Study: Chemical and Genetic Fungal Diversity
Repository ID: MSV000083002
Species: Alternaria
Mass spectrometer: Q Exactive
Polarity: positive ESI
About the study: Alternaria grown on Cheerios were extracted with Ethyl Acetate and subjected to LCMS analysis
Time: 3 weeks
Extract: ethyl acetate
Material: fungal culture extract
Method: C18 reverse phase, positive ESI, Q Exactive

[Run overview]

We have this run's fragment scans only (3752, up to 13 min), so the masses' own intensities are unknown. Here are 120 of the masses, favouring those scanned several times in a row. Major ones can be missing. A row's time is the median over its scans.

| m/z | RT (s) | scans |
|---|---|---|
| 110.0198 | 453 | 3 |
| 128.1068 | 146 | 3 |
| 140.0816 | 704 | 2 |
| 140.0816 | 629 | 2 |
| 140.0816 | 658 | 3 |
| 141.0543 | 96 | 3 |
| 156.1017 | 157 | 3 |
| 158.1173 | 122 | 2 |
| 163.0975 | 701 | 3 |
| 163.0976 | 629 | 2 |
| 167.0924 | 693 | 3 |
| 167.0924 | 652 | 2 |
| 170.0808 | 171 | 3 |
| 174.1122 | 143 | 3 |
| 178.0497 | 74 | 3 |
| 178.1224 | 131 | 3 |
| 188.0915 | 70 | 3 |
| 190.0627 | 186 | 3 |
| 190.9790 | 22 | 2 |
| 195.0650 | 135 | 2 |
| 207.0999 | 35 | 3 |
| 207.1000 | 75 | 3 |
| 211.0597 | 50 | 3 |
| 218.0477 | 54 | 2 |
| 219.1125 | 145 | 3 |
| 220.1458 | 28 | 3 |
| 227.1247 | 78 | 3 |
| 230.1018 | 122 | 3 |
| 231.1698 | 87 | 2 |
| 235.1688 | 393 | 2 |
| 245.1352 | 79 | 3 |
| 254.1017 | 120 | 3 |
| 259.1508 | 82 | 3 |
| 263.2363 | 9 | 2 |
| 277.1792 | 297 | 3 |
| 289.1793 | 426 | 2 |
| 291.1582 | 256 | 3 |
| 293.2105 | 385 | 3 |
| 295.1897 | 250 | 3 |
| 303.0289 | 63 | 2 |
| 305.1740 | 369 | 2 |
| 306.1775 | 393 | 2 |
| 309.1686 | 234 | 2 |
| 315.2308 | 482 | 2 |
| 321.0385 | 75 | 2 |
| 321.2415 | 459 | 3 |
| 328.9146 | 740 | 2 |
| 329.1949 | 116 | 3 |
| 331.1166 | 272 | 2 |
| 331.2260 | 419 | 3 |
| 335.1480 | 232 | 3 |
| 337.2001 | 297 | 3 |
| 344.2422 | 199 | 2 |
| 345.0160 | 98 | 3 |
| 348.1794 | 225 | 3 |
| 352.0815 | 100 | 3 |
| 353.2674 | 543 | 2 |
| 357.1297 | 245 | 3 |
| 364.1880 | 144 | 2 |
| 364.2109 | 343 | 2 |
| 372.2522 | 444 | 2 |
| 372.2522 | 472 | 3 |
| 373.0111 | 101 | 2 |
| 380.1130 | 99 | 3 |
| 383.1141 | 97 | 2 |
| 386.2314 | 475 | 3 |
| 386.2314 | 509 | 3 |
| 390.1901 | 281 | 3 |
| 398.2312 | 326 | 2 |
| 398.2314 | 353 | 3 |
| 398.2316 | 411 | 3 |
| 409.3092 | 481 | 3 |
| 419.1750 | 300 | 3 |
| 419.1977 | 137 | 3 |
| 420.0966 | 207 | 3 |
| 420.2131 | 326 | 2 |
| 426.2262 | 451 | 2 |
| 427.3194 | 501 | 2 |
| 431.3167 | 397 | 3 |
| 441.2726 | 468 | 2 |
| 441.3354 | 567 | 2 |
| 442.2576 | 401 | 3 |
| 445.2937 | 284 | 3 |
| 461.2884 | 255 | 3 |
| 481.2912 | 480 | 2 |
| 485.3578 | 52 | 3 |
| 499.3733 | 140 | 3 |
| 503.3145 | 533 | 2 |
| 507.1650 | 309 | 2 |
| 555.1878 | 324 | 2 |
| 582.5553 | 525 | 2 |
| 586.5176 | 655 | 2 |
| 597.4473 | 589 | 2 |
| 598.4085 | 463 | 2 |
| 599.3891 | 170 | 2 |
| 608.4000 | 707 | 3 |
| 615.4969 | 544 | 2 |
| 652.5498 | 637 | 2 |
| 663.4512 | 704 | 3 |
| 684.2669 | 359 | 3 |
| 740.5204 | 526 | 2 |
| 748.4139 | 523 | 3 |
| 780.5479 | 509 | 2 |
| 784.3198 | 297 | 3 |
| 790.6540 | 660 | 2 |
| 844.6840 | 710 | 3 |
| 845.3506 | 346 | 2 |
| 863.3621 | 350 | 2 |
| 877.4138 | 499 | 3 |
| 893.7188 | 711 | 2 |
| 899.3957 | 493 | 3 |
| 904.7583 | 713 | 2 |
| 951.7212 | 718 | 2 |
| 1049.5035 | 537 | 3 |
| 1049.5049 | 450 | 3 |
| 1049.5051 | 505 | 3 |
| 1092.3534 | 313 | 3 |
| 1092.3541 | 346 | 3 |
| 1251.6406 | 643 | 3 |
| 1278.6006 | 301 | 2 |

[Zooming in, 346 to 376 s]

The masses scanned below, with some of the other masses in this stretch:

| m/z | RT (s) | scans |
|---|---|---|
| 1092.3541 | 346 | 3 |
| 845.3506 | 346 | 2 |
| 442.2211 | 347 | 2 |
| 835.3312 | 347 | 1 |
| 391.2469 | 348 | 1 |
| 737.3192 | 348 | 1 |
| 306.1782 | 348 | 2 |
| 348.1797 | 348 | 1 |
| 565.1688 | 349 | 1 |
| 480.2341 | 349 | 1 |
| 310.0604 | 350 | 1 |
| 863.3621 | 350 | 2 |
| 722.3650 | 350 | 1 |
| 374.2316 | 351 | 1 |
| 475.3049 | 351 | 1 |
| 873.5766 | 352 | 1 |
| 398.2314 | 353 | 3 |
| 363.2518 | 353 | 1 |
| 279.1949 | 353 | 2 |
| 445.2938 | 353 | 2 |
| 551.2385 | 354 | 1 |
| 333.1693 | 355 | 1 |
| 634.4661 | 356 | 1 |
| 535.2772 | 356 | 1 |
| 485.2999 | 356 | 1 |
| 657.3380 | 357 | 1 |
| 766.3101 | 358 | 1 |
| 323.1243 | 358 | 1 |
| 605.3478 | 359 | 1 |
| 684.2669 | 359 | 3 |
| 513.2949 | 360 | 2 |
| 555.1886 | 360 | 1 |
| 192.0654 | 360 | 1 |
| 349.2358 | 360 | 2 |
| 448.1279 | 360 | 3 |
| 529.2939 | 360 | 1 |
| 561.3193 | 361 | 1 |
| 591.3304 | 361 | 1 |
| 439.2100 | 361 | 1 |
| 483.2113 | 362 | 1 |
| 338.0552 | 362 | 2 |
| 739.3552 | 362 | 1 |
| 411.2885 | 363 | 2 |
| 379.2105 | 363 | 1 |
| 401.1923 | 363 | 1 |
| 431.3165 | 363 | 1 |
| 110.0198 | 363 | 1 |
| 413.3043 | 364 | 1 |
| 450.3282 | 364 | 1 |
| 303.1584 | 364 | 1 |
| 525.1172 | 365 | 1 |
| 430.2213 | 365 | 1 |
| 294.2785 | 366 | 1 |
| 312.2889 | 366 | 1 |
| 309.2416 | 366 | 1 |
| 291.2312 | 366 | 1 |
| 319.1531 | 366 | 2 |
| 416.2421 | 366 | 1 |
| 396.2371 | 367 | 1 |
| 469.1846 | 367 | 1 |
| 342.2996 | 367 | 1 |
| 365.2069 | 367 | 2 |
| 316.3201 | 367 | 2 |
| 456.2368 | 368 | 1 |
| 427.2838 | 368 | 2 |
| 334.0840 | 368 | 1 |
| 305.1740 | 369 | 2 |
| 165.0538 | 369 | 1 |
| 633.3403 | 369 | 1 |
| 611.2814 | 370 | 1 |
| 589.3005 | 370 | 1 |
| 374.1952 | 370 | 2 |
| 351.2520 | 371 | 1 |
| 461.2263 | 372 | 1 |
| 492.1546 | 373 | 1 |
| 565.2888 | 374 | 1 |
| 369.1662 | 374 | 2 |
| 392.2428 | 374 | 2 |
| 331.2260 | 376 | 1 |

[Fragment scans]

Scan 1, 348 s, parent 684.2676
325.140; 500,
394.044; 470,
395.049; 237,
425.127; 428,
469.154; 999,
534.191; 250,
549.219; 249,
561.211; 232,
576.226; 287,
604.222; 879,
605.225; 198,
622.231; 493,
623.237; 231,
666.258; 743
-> Mass differences fit H2O to 666.258.

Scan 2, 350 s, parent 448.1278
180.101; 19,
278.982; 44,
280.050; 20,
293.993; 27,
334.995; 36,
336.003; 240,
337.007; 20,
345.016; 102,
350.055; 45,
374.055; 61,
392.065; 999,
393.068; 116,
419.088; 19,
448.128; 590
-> Reads as metal adduct ion.

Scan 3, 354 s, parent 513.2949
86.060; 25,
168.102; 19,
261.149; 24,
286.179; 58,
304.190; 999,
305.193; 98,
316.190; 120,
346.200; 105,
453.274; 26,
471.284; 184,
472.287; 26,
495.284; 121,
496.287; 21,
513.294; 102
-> The ion is C29H41N2O6+.

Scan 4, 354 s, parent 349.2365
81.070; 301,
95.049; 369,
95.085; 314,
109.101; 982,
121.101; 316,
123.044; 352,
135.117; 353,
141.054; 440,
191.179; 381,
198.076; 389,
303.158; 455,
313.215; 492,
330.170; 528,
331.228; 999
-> Mass differences fit 2 H2O to 313.215. Fragments: 313.215 C21H29O2+, 141.054 C7H9O3+, 109.101 C8H13+. Ion C21H33O4+, likely [M+H]+ of C21H32O4; structure open. Class: Prenol lipids.

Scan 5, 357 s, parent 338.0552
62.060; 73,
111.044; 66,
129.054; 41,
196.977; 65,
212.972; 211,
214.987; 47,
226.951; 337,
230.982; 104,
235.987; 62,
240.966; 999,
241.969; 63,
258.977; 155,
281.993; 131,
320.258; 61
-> Reads as inorganic or metal-containing ion.

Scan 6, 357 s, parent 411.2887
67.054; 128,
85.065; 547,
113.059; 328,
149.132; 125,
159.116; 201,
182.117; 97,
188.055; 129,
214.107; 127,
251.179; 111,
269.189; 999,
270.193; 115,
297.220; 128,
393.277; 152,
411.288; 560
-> The ion is C27H39O3+.

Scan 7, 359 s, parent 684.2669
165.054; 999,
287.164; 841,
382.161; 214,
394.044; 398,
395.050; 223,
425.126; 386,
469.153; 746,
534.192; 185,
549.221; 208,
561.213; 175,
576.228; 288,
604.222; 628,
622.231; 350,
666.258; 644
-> Mass differences fit H2O to 666.258. Ranked ion formulas (unconfirmed): C39H39N3NaO7+ 0.11.

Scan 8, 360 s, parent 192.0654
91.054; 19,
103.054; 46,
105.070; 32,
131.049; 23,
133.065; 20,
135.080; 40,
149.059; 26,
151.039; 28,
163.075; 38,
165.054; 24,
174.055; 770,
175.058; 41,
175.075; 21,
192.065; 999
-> The ion is C10H10NO3+.

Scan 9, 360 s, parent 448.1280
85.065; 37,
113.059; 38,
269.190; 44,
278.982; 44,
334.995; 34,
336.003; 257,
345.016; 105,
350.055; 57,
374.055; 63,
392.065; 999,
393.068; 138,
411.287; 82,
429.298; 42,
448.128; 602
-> Reads as metal adduct ion.

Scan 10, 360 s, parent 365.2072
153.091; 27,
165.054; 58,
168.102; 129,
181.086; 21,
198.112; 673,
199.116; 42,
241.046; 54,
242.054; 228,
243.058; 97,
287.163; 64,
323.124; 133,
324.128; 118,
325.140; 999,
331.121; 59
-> Tentative composition C22H30NaO3+. Another ion of the same compound would help confirm this. Much of the strong signal is not assigned to this ion.

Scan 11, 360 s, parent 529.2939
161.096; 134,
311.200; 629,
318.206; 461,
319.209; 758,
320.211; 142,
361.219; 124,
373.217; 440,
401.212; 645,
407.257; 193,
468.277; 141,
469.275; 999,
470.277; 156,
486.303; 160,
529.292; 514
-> Tentative composition C34H41O5+. Another ion of the same compound would help confirm this.

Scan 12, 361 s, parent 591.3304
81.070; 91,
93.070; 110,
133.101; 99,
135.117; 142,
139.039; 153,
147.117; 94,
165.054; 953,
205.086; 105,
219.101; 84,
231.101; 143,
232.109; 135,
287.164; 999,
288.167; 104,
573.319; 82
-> Fragment formulas: 287.164 C18H23O3+, 165.054 C9H9O3+. Formula only (level 4): ion C36H47O7+; adduct uncertain.

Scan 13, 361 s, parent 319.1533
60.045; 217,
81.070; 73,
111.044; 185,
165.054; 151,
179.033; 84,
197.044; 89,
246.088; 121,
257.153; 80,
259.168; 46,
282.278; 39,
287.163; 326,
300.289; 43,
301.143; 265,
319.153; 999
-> Mass differences fit H2O to 301.143. Peaks explained: 301.143 C18H21O4+, 165.054 C9H9O3+, 111.044 C6H7O2+. Tentative composition C18H23O5+.

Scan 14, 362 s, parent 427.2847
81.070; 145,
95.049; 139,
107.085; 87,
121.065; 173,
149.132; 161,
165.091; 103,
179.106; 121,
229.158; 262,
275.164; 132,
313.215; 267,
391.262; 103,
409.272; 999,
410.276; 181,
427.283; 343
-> The ion is C27H39O4+.

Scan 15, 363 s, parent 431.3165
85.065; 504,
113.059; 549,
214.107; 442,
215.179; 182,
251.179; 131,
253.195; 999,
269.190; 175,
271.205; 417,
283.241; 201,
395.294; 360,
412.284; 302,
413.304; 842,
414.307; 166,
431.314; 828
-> Ion C27H43O4+, likely [M+H]+ of C27H42O4; structure open.

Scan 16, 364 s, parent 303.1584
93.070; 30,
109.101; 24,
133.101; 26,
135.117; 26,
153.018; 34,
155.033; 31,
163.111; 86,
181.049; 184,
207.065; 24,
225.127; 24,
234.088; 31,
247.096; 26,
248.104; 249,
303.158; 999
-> The ion is C18H23O4+.

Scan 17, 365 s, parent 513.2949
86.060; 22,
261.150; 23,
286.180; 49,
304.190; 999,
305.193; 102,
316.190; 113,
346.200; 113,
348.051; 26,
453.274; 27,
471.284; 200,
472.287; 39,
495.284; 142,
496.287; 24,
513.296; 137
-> Assigned ions: 495.284 C29H39N2O5+, 471.284 C27H39N2O5+, 304.190 C18H26NO3+. The ion is C29H41N2O6+.

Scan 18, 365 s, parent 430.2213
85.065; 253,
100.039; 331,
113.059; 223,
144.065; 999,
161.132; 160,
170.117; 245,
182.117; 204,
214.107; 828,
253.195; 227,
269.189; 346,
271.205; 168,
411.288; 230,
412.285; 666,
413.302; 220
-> Assigned ions: 214.107 C10H16NO4+, 144.065 C6H10NO3+. Tentative composition C24H32NO6+.

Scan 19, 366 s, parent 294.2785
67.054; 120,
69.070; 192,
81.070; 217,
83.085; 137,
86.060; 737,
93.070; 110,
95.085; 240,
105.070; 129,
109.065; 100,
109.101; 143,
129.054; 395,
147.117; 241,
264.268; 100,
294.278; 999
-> The ion is C19H36NO+.

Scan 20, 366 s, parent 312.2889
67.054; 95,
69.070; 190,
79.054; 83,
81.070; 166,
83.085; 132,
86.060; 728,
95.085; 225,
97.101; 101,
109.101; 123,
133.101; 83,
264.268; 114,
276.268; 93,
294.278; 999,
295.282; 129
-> Mass differences fit H2O to 294.278. Tentatively the lipid SPB 19:2;O2 (C19H37NO2, [M+H]+).

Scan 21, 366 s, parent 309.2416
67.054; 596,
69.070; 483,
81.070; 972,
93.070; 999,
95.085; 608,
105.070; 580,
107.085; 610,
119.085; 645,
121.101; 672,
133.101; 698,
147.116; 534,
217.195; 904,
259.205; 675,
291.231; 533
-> Fragment formulas: 259.205 C18H27O+, 217.195 C16H25+, 133.101 C10H13+, 121.101 C9H13+, 93.070 C7H9+, 81.070 C6H9+. The ion is C19H33O3+.

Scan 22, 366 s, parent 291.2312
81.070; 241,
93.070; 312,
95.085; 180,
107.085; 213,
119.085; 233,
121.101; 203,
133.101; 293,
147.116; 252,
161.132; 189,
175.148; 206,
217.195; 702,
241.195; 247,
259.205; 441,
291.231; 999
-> Fragment formulas: 259.205 C18H27O+, 217.195 C16H25+, 133.101 C10H13+, 93.070 C7H9+. The ion is C19H31O2+.

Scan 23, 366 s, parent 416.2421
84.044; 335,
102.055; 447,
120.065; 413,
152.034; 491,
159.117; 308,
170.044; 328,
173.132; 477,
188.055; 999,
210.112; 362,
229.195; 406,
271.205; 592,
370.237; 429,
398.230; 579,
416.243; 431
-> Mass differences fit CH2O2 to 370.237. Assigned product ions: 271.205 C19H27O+, 188.055 C7H10NO5+, 173.132 C13H17+, 152.034 C7H6NO3+. Ion C24H34NO5+, likely [M+H]+ of C24H33NO5; structure open.

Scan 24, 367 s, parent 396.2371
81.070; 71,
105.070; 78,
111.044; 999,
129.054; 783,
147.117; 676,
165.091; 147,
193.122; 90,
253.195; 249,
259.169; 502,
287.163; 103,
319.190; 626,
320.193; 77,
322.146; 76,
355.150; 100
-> Assigned product ions: 129.054 C6H9O3+, 111.044 C6H7O2+. Ion C21H34NO6+, likely [M+NH4]+ of C21H30O6; structure open.

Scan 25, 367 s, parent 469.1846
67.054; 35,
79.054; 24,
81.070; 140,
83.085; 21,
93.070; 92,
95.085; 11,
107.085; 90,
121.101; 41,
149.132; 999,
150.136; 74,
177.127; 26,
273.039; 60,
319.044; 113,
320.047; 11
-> The ion is best explained as C26H29O8+.

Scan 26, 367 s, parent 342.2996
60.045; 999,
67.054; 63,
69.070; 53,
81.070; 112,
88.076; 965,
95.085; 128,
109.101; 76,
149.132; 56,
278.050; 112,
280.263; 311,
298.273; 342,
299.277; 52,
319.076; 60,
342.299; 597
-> Tentative composition C20H40NO3+.

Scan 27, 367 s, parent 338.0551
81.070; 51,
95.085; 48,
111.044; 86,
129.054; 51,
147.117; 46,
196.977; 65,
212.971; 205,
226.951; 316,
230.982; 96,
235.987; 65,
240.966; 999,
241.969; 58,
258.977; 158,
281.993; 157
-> Reads as inorganic or metal-containing ion.

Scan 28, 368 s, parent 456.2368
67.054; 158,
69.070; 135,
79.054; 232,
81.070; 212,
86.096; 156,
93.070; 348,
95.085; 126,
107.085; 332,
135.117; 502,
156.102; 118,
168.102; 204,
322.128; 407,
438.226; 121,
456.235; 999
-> Tentative composition C26H34NO6+.

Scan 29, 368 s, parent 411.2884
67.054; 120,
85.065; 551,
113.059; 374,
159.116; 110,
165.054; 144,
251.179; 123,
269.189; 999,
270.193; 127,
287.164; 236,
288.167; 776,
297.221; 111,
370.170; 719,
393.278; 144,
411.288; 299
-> The ion is C27H39O3+.

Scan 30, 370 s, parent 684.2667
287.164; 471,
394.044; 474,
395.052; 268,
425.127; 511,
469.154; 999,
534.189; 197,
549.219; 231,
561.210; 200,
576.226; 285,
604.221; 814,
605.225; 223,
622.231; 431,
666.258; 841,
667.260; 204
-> Assigned ions: 666.258 C32H46NO10P2+, 604.221 C30H40NO8P2+, 469.154 C22H31O7P2+, 425.127 C20H27O6P2+. Level 4: C32H47NO11P2 | [M+H]+.

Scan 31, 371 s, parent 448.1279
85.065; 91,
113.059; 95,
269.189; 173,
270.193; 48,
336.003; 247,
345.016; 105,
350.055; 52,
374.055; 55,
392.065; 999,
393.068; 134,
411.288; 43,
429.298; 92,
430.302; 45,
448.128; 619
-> Reads as metal adduct ion.

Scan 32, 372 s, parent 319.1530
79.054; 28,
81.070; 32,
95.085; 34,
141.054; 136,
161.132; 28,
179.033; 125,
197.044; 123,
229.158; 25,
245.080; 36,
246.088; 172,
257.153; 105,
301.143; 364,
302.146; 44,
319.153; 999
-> Assigned ions: 301.143 C18H21O4+, 141.054 C7H9O3+. The ion is C18H23O5+.

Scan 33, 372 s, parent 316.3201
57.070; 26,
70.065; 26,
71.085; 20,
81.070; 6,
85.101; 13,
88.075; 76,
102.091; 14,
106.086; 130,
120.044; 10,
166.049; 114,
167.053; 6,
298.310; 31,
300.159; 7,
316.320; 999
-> Assigned ions: 298.310 C19H40NO+, 57.070 C4H9+. The ion is C19H42NO2+.

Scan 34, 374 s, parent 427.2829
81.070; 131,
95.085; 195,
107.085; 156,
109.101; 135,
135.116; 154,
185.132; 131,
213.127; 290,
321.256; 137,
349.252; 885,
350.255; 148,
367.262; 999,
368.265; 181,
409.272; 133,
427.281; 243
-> Assigned ions: 367.262 C25H35O2+, 349.252 C25H33O+. The ion is C27H39O4+.

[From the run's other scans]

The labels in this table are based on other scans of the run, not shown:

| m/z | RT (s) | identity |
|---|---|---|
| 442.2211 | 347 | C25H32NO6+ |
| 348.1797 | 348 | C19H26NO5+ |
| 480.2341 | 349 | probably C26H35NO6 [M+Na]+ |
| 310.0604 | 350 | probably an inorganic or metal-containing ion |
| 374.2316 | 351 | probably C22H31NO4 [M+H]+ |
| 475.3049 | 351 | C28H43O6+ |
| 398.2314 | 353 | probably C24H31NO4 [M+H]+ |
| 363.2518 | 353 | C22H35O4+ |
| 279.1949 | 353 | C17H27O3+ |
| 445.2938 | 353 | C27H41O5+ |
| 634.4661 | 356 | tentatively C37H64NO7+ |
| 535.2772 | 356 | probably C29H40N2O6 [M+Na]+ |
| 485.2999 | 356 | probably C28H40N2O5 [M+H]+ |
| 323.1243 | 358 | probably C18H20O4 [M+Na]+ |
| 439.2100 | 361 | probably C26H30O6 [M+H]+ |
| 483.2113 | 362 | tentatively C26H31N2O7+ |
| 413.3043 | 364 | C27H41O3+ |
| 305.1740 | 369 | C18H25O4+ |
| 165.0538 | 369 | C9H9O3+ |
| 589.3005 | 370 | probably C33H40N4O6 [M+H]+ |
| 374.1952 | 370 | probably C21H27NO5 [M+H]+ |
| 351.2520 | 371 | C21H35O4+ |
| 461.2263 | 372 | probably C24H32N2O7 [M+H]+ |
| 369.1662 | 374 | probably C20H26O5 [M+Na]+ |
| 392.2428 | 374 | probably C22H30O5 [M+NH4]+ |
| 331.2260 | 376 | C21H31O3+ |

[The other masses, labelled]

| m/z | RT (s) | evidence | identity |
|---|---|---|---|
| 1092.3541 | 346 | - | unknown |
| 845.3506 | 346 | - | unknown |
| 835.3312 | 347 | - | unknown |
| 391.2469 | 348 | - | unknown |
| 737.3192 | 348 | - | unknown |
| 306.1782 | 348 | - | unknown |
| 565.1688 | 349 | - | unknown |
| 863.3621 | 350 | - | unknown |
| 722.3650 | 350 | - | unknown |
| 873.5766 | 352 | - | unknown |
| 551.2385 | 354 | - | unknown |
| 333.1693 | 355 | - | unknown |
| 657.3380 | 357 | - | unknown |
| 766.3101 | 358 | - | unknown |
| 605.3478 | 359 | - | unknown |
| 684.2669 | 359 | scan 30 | probably C32H47NO11P2 [M+H]+ |
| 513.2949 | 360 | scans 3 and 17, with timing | probably [M+H]+ of the molecule that gives 535.2772 (C29H40N2O6) |
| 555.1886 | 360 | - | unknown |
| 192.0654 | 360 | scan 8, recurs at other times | C10H10NO3+ (perhaps background, or a peak's tail) |
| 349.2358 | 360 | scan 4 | probably C21H32O4 [M+H]+ |
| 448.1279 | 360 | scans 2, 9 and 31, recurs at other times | probably a metal adduct ion (perhaps background, or a peak's tail) |
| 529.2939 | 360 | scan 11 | tentatively C34H41O5+ |
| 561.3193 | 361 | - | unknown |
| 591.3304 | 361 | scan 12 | C36H47O7+ |
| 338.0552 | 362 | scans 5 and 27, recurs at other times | probably an inorganic or metal-containing ion (perhaps background, or a peak's tail) |
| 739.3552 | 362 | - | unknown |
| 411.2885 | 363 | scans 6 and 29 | C27H39O3+ |
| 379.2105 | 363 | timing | probably [M+H]+ of the molecule that gives 396.2371 (C21H30O6) |
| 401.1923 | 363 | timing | probably [M+Na]+ of the molecule that gives 396.2371 (C21H30O6) |
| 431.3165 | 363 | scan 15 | probably C27H42O4 [M+H]+ |
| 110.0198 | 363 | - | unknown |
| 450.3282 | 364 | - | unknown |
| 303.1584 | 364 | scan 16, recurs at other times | C18H23O4+ (perhaps background, or a peak's tail) |
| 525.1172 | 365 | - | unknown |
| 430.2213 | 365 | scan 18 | tentatively C24H32NO6+ |
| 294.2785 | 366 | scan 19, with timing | probably [M+H-H2O]+ of the molecule that gives 312.2889 (tentatively SPB 19:2;O2) |
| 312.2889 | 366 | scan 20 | tentatively SPB 19:2;O2, C19H37NO2 [M+H]+ |
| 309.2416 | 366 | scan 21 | C19H33O3+ |
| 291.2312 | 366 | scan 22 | C19H31O2+ |
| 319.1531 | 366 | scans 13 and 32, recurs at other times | tentatively C18H23O5+ (perhaps background, or a peak's tail) |
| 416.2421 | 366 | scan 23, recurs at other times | probably C24H33NO5 [M+H]+ (perhaps background, or a peak's tail) |
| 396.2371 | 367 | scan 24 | probably C21H30O6 [M+NH4]+ |
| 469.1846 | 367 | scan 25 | C26H29O8+ |
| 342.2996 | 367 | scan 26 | tentatively C20H40NO3+ |
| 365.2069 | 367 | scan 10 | tentatively C22H30NaO3+ (the spectrum may be mixed) |
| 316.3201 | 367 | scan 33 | C19H42NO2+ |
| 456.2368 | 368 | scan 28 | tentatively C26H34NO6+ |
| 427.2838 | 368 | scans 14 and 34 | C27H39O4+ |
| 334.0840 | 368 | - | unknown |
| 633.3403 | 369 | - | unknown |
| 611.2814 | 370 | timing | probably [M+Na]+ of the molecule that gives 589.3005 (C33H40N4O6) |
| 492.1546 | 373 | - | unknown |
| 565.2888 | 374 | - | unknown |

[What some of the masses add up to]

- At 356 s, 2 masses probably come from one molecule, C29H40N2O6: 535.2772 [M+Na]+ and 513.2949 [M+H]+.
- At 366 s, 2 masses probably come from one molecule, tentatively SPB 19:2;O2 (C19H37NO2): 312.2889 [M+H]+ and 294.2785 [M+H-H2O]+.
- At 367 s, 3 masses probably come from one molecule, C21H30O6: 396.2371 [M+NH4]+, 379.2105 [M+H]+ and 401.1923 [M+Na]+.
- At 370 s, 2 masses probably come from one molecule, C33H40N4O6: 589.3005 [M+H]+ and 611.2814 [M+Na]+.